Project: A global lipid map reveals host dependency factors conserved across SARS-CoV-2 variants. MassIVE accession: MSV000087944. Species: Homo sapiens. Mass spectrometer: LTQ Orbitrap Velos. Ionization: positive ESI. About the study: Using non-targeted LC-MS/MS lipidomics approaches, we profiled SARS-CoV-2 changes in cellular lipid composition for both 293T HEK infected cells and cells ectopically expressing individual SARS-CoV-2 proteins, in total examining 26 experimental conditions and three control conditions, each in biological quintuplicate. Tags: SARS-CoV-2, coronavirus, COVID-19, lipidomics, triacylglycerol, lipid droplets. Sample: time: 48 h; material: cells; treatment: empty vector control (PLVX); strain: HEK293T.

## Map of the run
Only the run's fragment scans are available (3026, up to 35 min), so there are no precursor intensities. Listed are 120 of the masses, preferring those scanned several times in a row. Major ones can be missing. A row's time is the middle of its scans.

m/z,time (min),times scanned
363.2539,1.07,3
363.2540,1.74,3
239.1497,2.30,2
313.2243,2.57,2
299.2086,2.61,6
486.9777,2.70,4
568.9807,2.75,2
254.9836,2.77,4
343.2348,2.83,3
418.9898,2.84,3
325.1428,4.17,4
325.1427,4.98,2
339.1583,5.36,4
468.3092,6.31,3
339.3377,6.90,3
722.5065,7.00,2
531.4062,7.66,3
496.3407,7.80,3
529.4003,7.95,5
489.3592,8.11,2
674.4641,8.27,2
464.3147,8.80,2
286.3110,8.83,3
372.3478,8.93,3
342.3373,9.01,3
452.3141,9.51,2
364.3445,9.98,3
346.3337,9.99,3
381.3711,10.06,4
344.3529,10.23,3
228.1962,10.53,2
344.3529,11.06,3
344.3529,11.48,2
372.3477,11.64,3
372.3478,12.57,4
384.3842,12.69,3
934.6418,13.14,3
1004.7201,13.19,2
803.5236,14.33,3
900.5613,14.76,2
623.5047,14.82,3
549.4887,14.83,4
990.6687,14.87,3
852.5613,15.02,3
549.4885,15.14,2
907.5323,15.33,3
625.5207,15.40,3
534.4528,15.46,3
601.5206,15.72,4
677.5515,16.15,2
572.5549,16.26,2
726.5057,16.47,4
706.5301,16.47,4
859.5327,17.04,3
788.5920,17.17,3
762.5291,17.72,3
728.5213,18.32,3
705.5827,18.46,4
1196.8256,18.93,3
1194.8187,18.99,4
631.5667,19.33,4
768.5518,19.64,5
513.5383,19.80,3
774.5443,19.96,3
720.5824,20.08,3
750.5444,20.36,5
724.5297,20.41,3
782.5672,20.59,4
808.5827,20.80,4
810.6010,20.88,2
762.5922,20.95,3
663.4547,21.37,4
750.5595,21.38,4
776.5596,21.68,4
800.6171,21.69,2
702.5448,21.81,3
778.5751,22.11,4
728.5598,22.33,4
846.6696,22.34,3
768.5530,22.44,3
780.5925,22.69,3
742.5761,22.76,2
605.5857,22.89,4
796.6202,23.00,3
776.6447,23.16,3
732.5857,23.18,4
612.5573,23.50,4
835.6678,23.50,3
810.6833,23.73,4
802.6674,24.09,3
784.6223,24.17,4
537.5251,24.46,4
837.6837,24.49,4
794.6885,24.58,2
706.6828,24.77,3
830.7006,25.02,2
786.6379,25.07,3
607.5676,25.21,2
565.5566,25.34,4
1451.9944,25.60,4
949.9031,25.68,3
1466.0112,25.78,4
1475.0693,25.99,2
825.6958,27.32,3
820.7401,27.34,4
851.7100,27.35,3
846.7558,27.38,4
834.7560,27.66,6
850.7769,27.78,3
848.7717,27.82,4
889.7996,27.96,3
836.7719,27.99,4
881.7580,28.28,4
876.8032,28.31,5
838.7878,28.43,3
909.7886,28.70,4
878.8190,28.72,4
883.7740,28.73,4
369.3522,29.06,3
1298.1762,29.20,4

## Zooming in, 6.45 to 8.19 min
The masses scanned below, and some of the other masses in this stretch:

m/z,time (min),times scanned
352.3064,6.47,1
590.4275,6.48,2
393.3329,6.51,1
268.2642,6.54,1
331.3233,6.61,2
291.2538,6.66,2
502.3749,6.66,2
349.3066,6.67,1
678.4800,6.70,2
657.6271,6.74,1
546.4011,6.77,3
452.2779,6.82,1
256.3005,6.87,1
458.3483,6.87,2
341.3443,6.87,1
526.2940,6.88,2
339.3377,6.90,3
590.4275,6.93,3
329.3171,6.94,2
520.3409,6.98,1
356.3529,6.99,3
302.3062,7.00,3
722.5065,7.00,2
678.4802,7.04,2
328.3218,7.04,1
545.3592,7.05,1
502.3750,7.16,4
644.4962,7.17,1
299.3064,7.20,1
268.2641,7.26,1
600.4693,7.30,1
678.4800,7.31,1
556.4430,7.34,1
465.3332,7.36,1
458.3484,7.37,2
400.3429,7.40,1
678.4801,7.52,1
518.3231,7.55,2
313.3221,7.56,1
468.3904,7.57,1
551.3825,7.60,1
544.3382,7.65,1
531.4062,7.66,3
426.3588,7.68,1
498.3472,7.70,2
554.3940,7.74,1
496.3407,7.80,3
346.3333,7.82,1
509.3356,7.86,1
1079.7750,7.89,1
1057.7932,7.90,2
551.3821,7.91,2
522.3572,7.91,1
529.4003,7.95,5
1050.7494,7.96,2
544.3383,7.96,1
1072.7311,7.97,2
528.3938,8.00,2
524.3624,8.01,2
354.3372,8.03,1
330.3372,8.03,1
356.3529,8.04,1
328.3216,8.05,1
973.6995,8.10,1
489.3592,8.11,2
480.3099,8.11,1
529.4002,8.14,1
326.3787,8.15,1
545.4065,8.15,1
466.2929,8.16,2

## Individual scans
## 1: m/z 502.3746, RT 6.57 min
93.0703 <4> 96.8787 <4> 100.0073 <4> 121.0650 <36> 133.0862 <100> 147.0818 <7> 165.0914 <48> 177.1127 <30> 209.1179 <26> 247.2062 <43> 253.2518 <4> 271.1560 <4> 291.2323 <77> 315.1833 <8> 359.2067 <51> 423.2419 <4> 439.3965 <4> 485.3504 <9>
Tentatively CCCCCCCCCc1ccc(OCCOCCOCCOCCOCCOCCO)cc1 or a related isomer (C27H48O7, [M+NH4]+). Class: Benzene and substituted derivatives.
Candidates for C27H48O7 [M+NH4]+, with the chance of each:
- CCCCCCCCCc1ccc(OCCOCCOCCOCCOCCOCCO)cc1, p=0.37
- CCCCCCC(C)(C)c1ccc(OCCOCCOCCOCCOCCOCCO)cc1, p=0.29
- CCC(C)CCC(CC)c1ccc(OCCOCCOCCOCCOCCOCCO)cc1, p=0.04
- not listed, p=0.30
Annotated peaks:
- 121.0650 C8H9O+
- 147.0818 C10H11O+
- 165.0914 C10H13O2+
- 209.1179 C12H17O3+
- 247.2062 C17H27O+
- 359.2067 C18H31O7+

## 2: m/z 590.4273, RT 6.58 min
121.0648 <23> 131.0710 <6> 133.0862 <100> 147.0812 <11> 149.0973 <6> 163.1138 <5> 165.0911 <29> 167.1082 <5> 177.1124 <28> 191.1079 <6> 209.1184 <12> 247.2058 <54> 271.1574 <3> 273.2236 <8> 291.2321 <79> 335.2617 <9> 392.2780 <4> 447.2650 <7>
Tentatively CCCCCCCCCc1ccc(OCCOCCOCCOCCOCCOCCOCCOCCO)cc1 or a related isomer (C31H56O9, [M+NH4]+).
Candidates for C31H56O9 [M+NH4]+, with the chance of each:
- CCCCCCCCCc1ccc(OCCOCCOCCOCCOCCOCCOCCOCCO)cc1, p=0.29
- CCC(C)CCC(CC)c1ccc(OCCOCCOCCOCCOCCOCCOCCOCCO)cc1, p=0.04
- CCCCCCC(C)(C)c1ccc(OCCOCCOCCOCCOCCOCCOCCOCCO)cc1, p=0.04
- CCCCC(CCCC)c1ccc(OCCOCCOCCOCCOCCOCCOCCOCCO)cc1, p=0.03
- not listed, p=0.60
Annotated peaks:
- 121.0648 C8H9O+
- 131.0710 C6H11O3+
- 147.0812 C10H11O+
- 149.0973 C10H13O+
- 165.0911 C10H13O2+
- 191.1079 C12H15O2+
- 209.1184 C12H17O3+
- 247.2058 C17H27O+
- 291.2321 C19H31O2+

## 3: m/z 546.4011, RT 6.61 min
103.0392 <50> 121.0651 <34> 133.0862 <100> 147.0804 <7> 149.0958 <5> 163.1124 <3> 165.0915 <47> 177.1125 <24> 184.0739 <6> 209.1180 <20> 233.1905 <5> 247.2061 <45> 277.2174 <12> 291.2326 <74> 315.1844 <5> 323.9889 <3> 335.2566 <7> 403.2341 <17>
Tentatively CCCCCCCCCc1ccc(OCCOCCOCCOCCOCCOCCOCCO)cc1 or a related isomer (C29H52O8, [M+NH4]+).
Candidates for C29H52O8 [M+NH4]+, with the chance of each:
- CCCCCCCCCc1ccc(OCCOCCOCCOCCOCCOCCOCCO)cc1, p=0.21
- CCCCCCC(C)(C)c1ccc(OCCOCCOCCOCCOCCOCCOCCO)cc1, p=0.17
- not listed, p=0.62
Annotated peaks:
- 103.0392 C4H7O3+
- 121.0651 C8H9O+
- 147.0804 C10H11O+
- 149.0958 C10H13O+
- 165.0915 C10H13O2+
- 209.1180 C12H17O3+
- 233.1905 C16H25O+
- 247.2061 C17H27O+
- 277.2174 C18H29O2+
- 291.2326 C19H31O2+
- 403.2341 C20H35O8+

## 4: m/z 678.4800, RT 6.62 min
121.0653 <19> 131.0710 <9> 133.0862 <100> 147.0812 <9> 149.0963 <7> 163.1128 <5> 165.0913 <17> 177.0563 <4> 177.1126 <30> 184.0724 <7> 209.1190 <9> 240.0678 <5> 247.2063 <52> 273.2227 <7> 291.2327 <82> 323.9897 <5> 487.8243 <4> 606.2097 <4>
Tentatively CCCCCCCCCc1ccc(OCCOCCOCCOCCOCCOCCOCCOCCOCCOCCO)cc1 or a related isomer (C35H64O11, [M+NH4]+). Class: Phenol ethers.
Candidates for C35H64O11 [M+NH4]+, with the chance of each:
- CCCCCCCCCc1ccc(OCCOCCOCCOCCOCCOCCOCCOCCOCCOCCO)cc1, p=0.34
- CC(C)CC(C)CC(C)c1ccc(OCCOCCOCCOCCOCCOCCOCCOCCOCCOCCO)cc1, p=0.06
- CCC(C)CCC(CC)c1ccc(OCCOCCOCCOCCOCCOCCOCCOCCOCCOCCO)cc1, p=0.06
- CCCCCCC(C)(C)c1ccc(OCCOCCOCCOCCOCCOCCOCCOCCOCCOCCO)cc1, p=0.04
- CC(C)CCCCCCc1ccc(OCCOCCOCCOCCOCCOCCOCCOCCOCCOCCO)cc1, p=0.03
- not listed, p=0.47
Annotated peaks:
- 121.0653 C8H9O+
- 131.0710 C6H11O3+
- 133.0862 C6H13O3+
- 147.0812 C10H11O+
- 149.0963 C10H13O+
- 163.1128 C11H15O+
- 165.0913 C10H13O2+
- 177.1126 C8H17O4+
- 247.2063 C17H27O+
- 273.2227 C19H29O+
- 291.2327 C19H31O2+

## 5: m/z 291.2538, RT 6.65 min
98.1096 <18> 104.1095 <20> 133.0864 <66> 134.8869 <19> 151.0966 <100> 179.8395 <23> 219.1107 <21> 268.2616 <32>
Likely formula C16H34O4 ([M+H]+, ion C16H35O4+). Class: Organooxygen compounds. This scan alone may not settle the call.
Candidates for C16H34O4 [M+H]+, with the chance of each:
- 2-[2-(2-decoxyethoxy)ethoxy]ethanol, CCCCCCCCCCOCCOCCOCCO, p=0.28
- not listed, p=0.72
Annotated peaks:
- 151.0966 C6H15O4+

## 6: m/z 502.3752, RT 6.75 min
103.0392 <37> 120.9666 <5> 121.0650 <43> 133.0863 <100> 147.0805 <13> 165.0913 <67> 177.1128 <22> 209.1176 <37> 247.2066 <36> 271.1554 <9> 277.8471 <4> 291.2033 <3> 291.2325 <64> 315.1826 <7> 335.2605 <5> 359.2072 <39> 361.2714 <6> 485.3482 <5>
Tentatively CCCCCCCCCc1ccc(OCCOCCOCCOCCOCCOCCO)cc1 or a related isomer (C27H48O7, [M+NH4]+).
Candidates for C27H48O7 [M+NH4]+, with the chance of each:
- CCCCCCCCCc1ccc(OCCOCCOCCOCCOCCOCCO)cc1, p=0.37
- CCCCCCC(C)(C)c1ccc(OCCOCCOCCOCCOCCOCCO)cc1, p=0.29
- CCC(C)CCC(CC)c1ccc(OCCOCCOCCOCCOCCOCCO)cc1, p=0.04
- not listed, p=0.30
Annotated peaks:
- 103.0392 C4H7O3+
- 121.0650 C8H9O+
- 147.0805 C10H11O+
- 165.0913 C10H13O2+
- 209.1176 C12H17O3+
- 247.2066 C17H27O+
- 271.1554 C14H23O5+
- 359.2072 C18H31O7+
- 485.3482 C27H49O7+ (NH3 lost)

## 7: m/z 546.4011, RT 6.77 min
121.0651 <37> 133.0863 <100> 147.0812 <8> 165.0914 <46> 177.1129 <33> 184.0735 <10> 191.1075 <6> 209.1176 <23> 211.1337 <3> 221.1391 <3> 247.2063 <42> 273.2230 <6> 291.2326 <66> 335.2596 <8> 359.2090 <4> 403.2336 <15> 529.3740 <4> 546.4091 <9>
Tentatively CCCCCCCCCc1ccc(OCCOCCOCCOCCOCCOCCOCCO)cc1 or a related isomer (C29H52O8, [M+NH4]+).
Candidates for C29H52O8 [M+NH4]+, with the chance of each:
- CCCCCCCCCc1ccc(OCCOCCOCCOCCOCCOCCOCCO)cc1, p=0.21
- CCCCCCC(C)(C)c1ccc(OCCOCCOCCOCCOCCOCCOCCO)cc1, p=0.17
- not listed, p=0.62
Annotated peaks:
- 121.0651 C8H9O+
- 147.0812 C10H11O+
- 165.0914 C10H13O2+
- 191.1075 C12H15O2+
- 209.1176 C12H17O3+
- 247.2063 C17H27O+
- 291.2326 C19H31O2+
- 403.2336 C20H35O8+
- 529.3740 C29H53O8+ (NH3 lost)

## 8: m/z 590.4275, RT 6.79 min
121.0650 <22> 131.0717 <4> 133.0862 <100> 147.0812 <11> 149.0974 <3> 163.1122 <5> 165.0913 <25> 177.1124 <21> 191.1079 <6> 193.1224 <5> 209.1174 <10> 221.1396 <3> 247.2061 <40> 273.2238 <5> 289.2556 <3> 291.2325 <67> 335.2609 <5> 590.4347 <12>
Tentatively CCCCCCCCCc1ccc(OCCOCCOCCOCCOCCOCCOCCOCCO)cc1 or a related isomer (C31H56O9, [M+NH4]+).
Candidates for C31H56O9 [M+NH4]+, with the chance of each:
- CCCCCCCCCc1ccc(OCCOCCOCCOCCOCCOCCOCCOCCO)cc1, p=0.29
- CCC(C)CCC(CC)c1ccc(OCCOCCOCCOCCOCCOCCOCCOCCO)cc1, p=0.04
- CCCCCCC(C)(C)c1ccc(OCCOCCOCCOCCOCCOCCOCCOCCO)cc1, p=0.04
- CCCCC(CCCC)c1ccc(OCCOCCOCCOCCOCCOCCOCCOCCO)cc1, p=0.03
- not listed, p=0.60
Annotated peaks:
- 121.0650 C8H9O+
- 147.0812 C10H11O+
- 163.1122 C11H15O+
- 165.0913 C10H13O2+
- 191.1079 C12H15O2+
- 193.1224 C12H17O2+
- 209.1174 C12H17O3+
- 247.2061 C17H27O+
- 291.2325 C19H31O2+
- 590.4347 C31H60NO9+ (precursor)

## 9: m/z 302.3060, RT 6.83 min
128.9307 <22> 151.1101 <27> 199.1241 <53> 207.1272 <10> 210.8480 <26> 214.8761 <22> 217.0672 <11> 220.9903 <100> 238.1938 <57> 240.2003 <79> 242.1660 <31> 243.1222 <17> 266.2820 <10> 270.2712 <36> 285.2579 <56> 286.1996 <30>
Ion formula probably C18H40NO2+. Some main peaks are unassigned, so the spectrum may be mixed.

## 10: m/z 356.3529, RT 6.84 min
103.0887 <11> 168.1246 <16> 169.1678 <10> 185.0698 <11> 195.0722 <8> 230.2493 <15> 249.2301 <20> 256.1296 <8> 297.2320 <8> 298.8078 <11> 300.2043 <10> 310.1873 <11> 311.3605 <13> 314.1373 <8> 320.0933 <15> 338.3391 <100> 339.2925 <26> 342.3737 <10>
Likely formula C22H45NO2 ([M+H]+, ion C22H46NO2+). Some main peaks are unassigned, so the spectrum may be mixed.

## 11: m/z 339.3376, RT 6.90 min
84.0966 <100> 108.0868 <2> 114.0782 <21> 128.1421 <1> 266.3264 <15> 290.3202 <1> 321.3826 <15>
Ion formula probably C21H43N2O+. This scan alone may not settle the call. Some main peaks are unassigned, so the spectrum may be mixed.

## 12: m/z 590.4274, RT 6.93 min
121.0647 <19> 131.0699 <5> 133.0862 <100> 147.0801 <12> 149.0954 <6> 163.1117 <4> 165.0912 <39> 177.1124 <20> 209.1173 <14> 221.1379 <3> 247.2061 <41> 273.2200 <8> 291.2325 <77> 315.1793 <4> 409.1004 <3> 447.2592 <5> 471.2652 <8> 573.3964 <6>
Tentatively CCCCCCCCCc1ccc(OCCOCCOCCOCCOCCOCCOCCOCCO)cc1 or a related isomer (C31H56O9, [M+NH4]+).
Candidates for C31H56O9 [M+NH4]+, with the chance of each:
- CCCCCCCCCc1ccc(OCCOCCOCCOCCOCCOCCOCCOCCO)cc1, p=0.29
- CCC(C)CCC(CC)c1ccc(OCCOCCOCCOCCOCCOCCOCCOCCO)cc1, p=0.04
- CCCCCCC(C)(C)c1ccc(OCCOCCOCCOCCOCCOCCOCCOCCO)cc1, p=0.04
- CCCCC(CCCC)c1ccc(OCCOCCOCCOCCOCCOCCOCCOCCO)cc1, p=0.03
- not listed, p=0.60
Annotated peaks:
- 121.0647 C8H9O+
- 131.0699 C6H11O3+
- 147.0801 C10H11O+
- 163.1117 C11H15O+
- 165.0912 C10H13O2+
- 209.1173 C12H17O3+
- 247.2061 C17H27O+
- 291.2325 C19H31O2+
- 447.2592 C22H39O9+

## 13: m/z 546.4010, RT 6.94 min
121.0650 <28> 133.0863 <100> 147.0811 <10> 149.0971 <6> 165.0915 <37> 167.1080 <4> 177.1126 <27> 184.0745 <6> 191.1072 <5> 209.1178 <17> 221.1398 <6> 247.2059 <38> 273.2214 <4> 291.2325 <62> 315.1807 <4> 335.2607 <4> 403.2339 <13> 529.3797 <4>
Tentatively CCCCCCCCCc1ccc(OCCOCCOCCOCCOCCOCCOCCO)cc1 or a related isomer (C29H52O8, [M+NH4]+).
Candidates for C29H52O8 [M+NH4]+, with the chance of each:
- CCCCCCCCCc1ccc(OCCOCCOCCOCCOCCOCCOCCO)cc1, p=0.21
- CCCCCCC(C)(C)c1ccc(OCCOCCOCCOCCOCCOCCOCCO)cc1, p=0.17
- not listed, p=0.62
Annotated peaks:
- 121.0650 C8H9O+
- 147.0811 C10H11O+
- 149.0971 C10H13O+
- 165.0915 C10H13O2+
- 191.1072 C12H15O2+
- 209.1178 C12H17O3+
- 247.2059 C17H27O+
- 291.2325 C19H31O2+
- 315.1807 C16H27O6+
- 403.2339 C20H35O8+

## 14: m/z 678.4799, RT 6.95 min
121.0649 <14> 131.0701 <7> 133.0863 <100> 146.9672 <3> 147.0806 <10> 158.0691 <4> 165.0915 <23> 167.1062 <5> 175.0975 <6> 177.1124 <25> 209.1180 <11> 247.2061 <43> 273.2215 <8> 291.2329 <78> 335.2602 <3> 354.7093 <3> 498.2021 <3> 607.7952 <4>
Tentatively CCCCCCCCCc1ccc(OCCOCCOCCOCCOCCOCCOCCOCCOCCOCCO)cc1 or a related isomer (C35H64O11, [M+NH4]+). Class: Phenol ethers.
Candidates for C35H64O11 [M+NH4]+, with the chance of each:
- CCCCCCCCCc1ccc(OCCOCCOCCOCCOCCOCCOCCOCCOCCOCCO)cc1, p=0.34
- CC(C)CC(C)CC(C)c1ccc(OCCOCCOCCOCCOCCOCCOCCOCCOCCOCCO)cc1, p=0.06
- CCC(C)CCC(CC)c1ccc(OCCOCCOCCOCCOCCOCCOCCOCCOCCOCCO)cc1, p=0.06
- CCCCCCC(C)(C)c1ccc(OCCOCCOCCOCCOCCOCCOCCOCCOCCOCCO)cc1, p=0.04
- CC(C)CCCCCCc1ccc(OCCOCCOCCOCCOCCOCCOCCOCCOCCOCCO)cc1, p=0.03
- not listed, p=0.47
Annotated peaks:
- 121.0649 C8H9O+
- 131.0701 C6H11O3+
- 133.0863 C6H13O3+
- 147.0806 C10H11O+
- 165.0915 C10H13O2+
- 167.1062 C10H15O2+
- 175.0975 C8H15O4+
- 177.1124 C8H17O4+
- 209.1180 C12H17O3+
- 247.2061 C17H27O+
- 273.2215 C19H29O+
- 291.2329 C19H31O2+

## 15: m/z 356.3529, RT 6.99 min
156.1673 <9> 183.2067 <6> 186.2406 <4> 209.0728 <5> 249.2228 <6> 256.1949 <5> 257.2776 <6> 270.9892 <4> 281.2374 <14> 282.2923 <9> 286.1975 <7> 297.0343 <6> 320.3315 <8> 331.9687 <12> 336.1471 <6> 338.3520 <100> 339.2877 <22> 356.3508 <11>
Ion formula probably C22H46NO2+. Some main peaks are unassigned, so the spectrum may be mixed.

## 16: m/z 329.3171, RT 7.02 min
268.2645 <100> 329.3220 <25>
Composition C19H41N2O2+; not identified further. This scan alone may not settle the call.
Annotated peaks:
- 268.2645 C17H34NO+ (C2H7NO lost)

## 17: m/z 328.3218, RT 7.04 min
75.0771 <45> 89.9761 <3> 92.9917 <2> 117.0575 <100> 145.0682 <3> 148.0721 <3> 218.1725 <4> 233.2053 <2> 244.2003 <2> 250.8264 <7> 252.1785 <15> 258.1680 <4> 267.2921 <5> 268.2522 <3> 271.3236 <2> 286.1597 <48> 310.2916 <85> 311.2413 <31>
Ion formula probably C20H42NO2+. Some main peaks are unassigned, so the spectrum may be mixed.

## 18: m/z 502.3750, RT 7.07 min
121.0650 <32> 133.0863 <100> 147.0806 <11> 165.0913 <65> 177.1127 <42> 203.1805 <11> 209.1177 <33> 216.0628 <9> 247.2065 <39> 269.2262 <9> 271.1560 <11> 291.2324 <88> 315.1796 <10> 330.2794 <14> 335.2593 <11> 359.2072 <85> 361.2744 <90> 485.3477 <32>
Tentatively CCCCCCCCCc1ccc(OCCOCCOCCOCCOCCOCCO)cc1 or a related isomer (C27H48O7, [M+NH4]+).
Candidates for C27H48O7 [M+NH4]+, with the chance of each:
- CCCCCCCCCc1ccc(OCCOCCOCCOCCOCCOCCO)cc1, p=0.21
- CCCCCCC(C)(C)c1ccc(OCCOCCOCCOCCOCCOCCO)cc1, p=0.09
- not listed, p=0.70
Annotated peaks:
- 121.0650 C8H9O+
- 147.0806 C10H11O+
- 165.0913 C10H13O2+
- 203.1805 C15H23+
- 209.1177 C12H17O3+
- 247.2065 C17H27O+
- 269.2262 C20H29+
- 359.2072 C18H31O7+
- 485.3477 C27H49O7+ (NH3 lost)

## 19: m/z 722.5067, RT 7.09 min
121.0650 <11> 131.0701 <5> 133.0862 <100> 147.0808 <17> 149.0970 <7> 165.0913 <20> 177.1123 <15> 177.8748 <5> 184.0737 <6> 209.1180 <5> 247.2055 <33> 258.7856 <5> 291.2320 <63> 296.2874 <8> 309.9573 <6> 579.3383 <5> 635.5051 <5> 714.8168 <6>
Tentatively CCCCCCCCCc1ccc(OCCOCCOCCOCCOCCOCCOCCOCCOCCOCCOCCO)cc1 or a related isomer (C37H68O12, [M+NH4]+). Class: Phenol ethers.
Candidates for C37H68O12 [M+NH4]+, with the chance of each:
- CCCCCCCCCc1ccc(OCCOCCOCCOCCOCCOCCOCCOCCOCCOCCOCCO)cc1, p=0.39
- CCCCCCC(C)(C)c1ccc(OCCOCCOCCOCCOCCOCCOCCOCCOCCOCCOCCO)cc1, p=0.05
- CCC(C)CCC(CC)c1ccc(OCCOCCOCCOCCOCCOCCOCCOCCOCCOCCOCCO)cc1, p=0.05
- CCCCCC(C)(CC)c1ccc(OCCOCCOCCOCCOCCOCCOCCOCCOCCOCCOCCO)cc1, p=0.04
- not listed, p=0.47
Annotated peaks:
- 121.0650 C8H9O+
- 131.0701 C6H11O3+
- 133.0862 C6H13O3+
- 147.0808 C10H11O+
- 149.0970 C10H13O+
- 165.0913 C10H13O2+
- 177.1123 C8H17O4+
- 209.1180 C12H17O3+
- 247.2055 C17H27O+
- 291.2320 C19H31O2+
- 579.3383 C28H51O12+

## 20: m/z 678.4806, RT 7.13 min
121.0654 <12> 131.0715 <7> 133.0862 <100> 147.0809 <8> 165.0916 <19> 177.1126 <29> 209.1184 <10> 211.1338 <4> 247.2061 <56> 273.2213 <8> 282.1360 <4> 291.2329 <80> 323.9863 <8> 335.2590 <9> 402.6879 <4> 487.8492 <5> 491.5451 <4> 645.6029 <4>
Tentatively CCCCCCCCCc1ccc(OCCOCCOCCOCCOCCOCCOCCOCCOCCOCCO)cc1 or a related isomer (C35H64O11, [M+NH4]+). Class: Phenol ethers.
Candidates for C35H64O11 [M+NH4]+, with the chance of each:
- CCCCCCCCCc1ccc(OCCOCCOCCOCCOCCOCCOCCOCCOCCOCCO)cc1, p=0.34
- CC(C)CC(C)CC(C)c1ccc(OCCOCCOCCOCCOCCOCCOCCOCCOCCOCCO)cc1, p=0.06
- CCC(C)CCC(CC)c1ccc(OCCOCCOCCOCCOCCOCCOCCOCCOCCOCCO)cc1, p=0.06
- CCCCCCC(C)(C)c1ccc(OCCOCCOCCOCCOCCOCCOCCOCCOCCOCCO)cc1, p=0.04
- CC(C)CCCCCCc1ccc(OCCOCCOCCOCCOCCOCCOCCOCCOCCOCCO)cc1, p=0.03
- not listed, p=0.47
Annotated peaks:
- 121.0654 C8H9O+
- 131.0715 C6H11O3+
- 133.0862 C6H13O3+
- 147.0809 C10H11O+
- 165.0916 C10H13O2+
- 177.1126 C8H17O4+
- 209.1184 C12H17O3+
- 211.1338 C12H19O3+
- 247.2061 C17H27O+
- 273.2213 C19H29O+
- 291.2329 C19H31O2+
- 335.2590 C21H35O3+

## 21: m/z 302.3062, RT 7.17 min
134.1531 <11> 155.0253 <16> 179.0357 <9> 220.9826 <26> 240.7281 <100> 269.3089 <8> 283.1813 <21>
Ion formula probably C18H40NO2+. Some main peaks are unassigned, so the spectrum may be mixed.

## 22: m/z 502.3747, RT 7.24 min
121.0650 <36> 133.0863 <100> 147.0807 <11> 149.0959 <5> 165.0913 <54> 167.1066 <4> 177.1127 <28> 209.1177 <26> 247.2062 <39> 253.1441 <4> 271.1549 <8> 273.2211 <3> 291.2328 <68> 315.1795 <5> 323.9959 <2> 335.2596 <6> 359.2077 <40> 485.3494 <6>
Tentatively CCCCCCCCCc1ccc(OCCOCCOCCOCCOCCOCCO)cc1 or a related isomer (C27H48O7, [M+NH4]+). Class: Benzene and substituted derivatives.
Candidates for C27H48O7 [M+NH4]+, with the chance of each:
- CCCCCCCCCc1ccc(OCCOCCOCCOCCOCCOCCO)cc1, p=0.37
- CCCCCCC(C)(C)c1ccc(OCCOCCOCCOCCOCCOCCO)cc1, p=0.29
- CCC(C)CCC(CC)c1ccc(OCCOCCOCCOCCOCCOCCO)cc1, p=0.04
- not listed, p=0.30
Annotated peaks:
- 121.0650 C8H9O+
- 147.0807 C10H11O+
- 149.0959 C10H13O+
- 165.0913 C10H13O2+
- 209.1177 C12H17O3+
- 247.2062 C17H27O+
- 271.1549 C14H23O5+
- 359.2077 C18H31O7+
- 485.3494 C27H49O7+ (NH3 lost)

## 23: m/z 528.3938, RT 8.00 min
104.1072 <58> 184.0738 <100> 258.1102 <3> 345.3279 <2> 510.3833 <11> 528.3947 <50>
Neutral losses: H2O to 510.3833. Fragments with one fitting formula: 104.1072 C5H14NO+.

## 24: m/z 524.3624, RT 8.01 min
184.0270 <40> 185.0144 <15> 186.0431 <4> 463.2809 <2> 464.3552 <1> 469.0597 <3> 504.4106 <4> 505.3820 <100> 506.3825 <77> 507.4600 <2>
Ion formula probably C26H53NO7P+. The selected precursor is its M+2 isotope peak.

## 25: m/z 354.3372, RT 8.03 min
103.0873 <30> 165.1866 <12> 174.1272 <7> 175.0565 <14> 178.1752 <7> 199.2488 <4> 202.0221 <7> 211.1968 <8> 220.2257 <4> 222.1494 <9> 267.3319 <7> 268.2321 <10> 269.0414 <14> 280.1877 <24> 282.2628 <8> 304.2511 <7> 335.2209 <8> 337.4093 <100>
Ion formula probably C22H44NO2+. Some main peaks are unassigned, so the spectrum may be mixed.

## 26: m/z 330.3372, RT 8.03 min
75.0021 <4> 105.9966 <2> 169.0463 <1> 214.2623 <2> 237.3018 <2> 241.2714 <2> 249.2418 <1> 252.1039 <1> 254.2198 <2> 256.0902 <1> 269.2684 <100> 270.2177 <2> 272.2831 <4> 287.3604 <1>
Ion formula probably C20H44NO2+. Some main peaks are unassigned, so the spectrum may be mixed.

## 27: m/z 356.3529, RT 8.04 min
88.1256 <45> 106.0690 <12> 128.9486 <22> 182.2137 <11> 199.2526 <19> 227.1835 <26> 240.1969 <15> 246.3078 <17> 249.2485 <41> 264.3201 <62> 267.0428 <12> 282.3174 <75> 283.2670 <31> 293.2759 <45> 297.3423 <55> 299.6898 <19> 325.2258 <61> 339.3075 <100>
Ion formula probably C22H46NO2+. Some main peaks are unassigned, so the spectrum may be mixed.

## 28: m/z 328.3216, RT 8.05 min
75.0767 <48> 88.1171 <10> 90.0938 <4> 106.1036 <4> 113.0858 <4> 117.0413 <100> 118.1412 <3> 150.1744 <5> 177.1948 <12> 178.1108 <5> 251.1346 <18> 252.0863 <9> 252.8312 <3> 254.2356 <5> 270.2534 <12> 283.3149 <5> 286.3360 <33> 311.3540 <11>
Ion formula probably C20H42NO2+. Some main peaks are unassigned, so the spectrum may be mixed.

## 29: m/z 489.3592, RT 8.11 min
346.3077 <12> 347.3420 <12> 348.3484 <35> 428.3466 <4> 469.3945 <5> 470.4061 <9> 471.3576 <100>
Composition C30H49O5+; not identified further. This scan alone may not settle the call. Some main peaks are unassigned, so the spectrum may be mixed.

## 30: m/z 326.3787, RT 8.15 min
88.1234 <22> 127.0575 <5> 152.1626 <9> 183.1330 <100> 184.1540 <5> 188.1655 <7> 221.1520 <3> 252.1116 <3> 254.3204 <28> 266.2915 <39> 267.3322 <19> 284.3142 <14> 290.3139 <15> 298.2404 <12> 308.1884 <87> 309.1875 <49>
Ion formula probably C22H48N+. This scan alone may not settle the call. Some main peaks are unassigned, so the spectrum may be mixed.

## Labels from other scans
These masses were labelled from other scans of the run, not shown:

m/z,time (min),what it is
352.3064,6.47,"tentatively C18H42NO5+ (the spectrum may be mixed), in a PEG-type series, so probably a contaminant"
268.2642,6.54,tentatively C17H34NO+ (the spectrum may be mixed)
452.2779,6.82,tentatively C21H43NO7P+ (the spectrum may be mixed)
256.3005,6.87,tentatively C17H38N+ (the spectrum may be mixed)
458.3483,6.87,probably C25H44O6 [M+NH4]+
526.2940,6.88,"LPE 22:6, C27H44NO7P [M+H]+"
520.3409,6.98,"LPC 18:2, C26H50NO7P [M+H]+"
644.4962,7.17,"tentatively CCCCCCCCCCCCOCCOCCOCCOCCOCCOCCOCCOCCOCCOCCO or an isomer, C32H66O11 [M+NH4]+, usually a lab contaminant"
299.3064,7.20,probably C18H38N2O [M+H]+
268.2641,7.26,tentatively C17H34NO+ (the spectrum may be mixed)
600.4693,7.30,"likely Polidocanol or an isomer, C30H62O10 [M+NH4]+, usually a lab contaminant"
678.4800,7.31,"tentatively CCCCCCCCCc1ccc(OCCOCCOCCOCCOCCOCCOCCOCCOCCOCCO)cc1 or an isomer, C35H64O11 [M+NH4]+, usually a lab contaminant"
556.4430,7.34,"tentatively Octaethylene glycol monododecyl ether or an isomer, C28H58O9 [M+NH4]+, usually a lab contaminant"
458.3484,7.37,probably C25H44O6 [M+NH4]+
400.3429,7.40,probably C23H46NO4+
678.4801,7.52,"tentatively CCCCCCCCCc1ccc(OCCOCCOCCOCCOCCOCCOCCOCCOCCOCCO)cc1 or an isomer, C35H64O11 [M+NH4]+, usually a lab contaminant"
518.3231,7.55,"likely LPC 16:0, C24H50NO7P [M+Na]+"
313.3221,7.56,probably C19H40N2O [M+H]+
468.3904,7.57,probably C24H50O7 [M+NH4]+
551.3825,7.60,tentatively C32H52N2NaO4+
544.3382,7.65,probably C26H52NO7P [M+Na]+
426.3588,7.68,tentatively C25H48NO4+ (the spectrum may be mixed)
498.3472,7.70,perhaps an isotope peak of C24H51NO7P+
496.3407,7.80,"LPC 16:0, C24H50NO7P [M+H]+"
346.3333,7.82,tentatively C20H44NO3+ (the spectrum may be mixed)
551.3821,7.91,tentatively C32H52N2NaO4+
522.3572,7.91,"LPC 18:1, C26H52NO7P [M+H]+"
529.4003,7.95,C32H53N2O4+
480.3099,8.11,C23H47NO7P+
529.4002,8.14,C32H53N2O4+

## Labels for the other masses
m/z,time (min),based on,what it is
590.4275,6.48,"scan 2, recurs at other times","tentatively CCCCCCCCCc1ccc(OCCOCCOCCOCCOCCOCCOCCOCCO)cc1 or an isomer, C31H56O9 [M+NH4]+, usually a lab contaminant (perhaps background, or a peak's tail)"
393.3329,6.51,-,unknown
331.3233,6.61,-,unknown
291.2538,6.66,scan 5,probably C16H34O4 [M+H]+
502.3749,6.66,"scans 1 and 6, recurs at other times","tentatively CCCCCCCCCc1ccc(OCCOCCOCCOCCOCCOCCO)cc1 or an isomer, C27H48O7 [M+NH4]+, usually a lab contaminant (perhaps background, or a peak's tail)"
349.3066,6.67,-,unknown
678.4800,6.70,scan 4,"tentatively CCCCCCCCCc1ccc(OCCOCCOCCOCCOCCOCCOCCOCCOCCOCCO)cc1 or an isomer, C35H64O11 [M+NH4]+, usually a lab contaminant"
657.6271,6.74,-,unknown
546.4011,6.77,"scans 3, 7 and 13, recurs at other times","tentatively CCCCCCCCCc1ccc(OCCOCCOCCOCCOCCOCCOCCO)cc1 or an isomer, C29H52O8 [M+NH4]+, usually a lab contaminant (perhaps background, or a peak's tail)"
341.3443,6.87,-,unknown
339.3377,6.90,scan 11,tentatively C21H43N2O+ (the spectrum may be mixed)
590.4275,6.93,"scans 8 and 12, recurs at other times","tentatively CCCCCCCCCc1ccc(OCCOCCOCCOCCOCCOCCOCCOCCO)cc1 or an isomer, C31H56O9 [M+NH4]+, usually a lab contaminant (perhaps background, or a peak's tail)"
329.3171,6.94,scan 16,probably C19H41N2O2+
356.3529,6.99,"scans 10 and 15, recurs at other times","probably C22H45NO2 [M+H]+ (the spectrum may be mixed) (perhaps background, or a peak's tail)"
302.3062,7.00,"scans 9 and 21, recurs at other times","tentatively C18H40NO2+ (the spectrum may be mixed) (perhaps background, or a peak's tail)"
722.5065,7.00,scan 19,"tentatively CCCCCCCCCc1ccc(OCCOCCOCCOCCOCCOCCOCCOCCOCCOCCOCCO)cc1 or an isomer, C37H68O12 [M+NH4]+, usually a lab contaminant"
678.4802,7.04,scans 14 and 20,"tentatively CCCCCCCCCc1ccc(OCCOCCOCCOCCOCCOCCOCCOCCOCCOCCO)cc1 or an isomer, C35H64O11 [M+NH4]+, usually a lab contaminant"
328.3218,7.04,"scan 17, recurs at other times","tentatively C20H42NO2+ (the spectrum may be mixed) (perhaps background, or a peak's tail)"
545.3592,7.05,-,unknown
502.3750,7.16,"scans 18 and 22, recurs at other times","tentatively CCCCCCCCCc1ccc(OCCOCCOCCOCCOCCOCCO)cc1 or an isomer, C27H48O7 [M+NH4]+, usually a lab contaminant (perhaps background, or a peak's tail)"
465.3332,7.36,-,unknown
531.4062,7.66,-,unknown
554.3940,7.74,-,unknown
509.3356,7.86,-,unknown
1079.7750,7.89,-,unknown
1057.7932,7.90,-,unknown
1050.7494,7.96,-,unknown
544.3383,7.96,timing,probably [M+Na]+ of the molecule that gives 522.3572 (LPC 18:1)
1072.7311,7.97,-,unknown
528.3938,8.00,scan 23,unknown
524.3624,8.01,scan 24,perhaps an isotope peak of C26H53NO7P+
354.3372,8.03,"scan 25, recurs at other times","tentatively C22H44NO2+ (the spectrum may be mixed) (perhaps background, or a peak's tail)"
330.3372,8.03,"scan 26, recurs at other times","tentatively C20H44NO2+ (the spectrum may be mixed) (perhaps background, or a peak's tail)"
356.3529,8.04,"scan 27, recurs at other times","tentatively C22H46NO2+ (the spectrum may be mixed) (perhaps background, or a peak's tail)"
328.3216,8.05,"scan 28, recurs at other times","tentatively C20H42NO2+ (the spectrum may be mixed) (perhaps background, or a peak's tail)"
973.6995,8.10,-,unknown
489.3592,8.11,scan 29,probably C30H49O5+ (the spectrum may be mixed)
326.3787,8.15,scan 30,tentatively C22H48N+ (the spectrum may be mixed)
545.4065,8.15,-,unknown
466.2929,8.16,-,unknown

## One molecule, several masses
- At 7.91 min, 2 masses probably come from one molecule, LPC 18:1 (C26H52NO7P): 522.3572 [M+H]+ and 544.3383 [M+Na]+.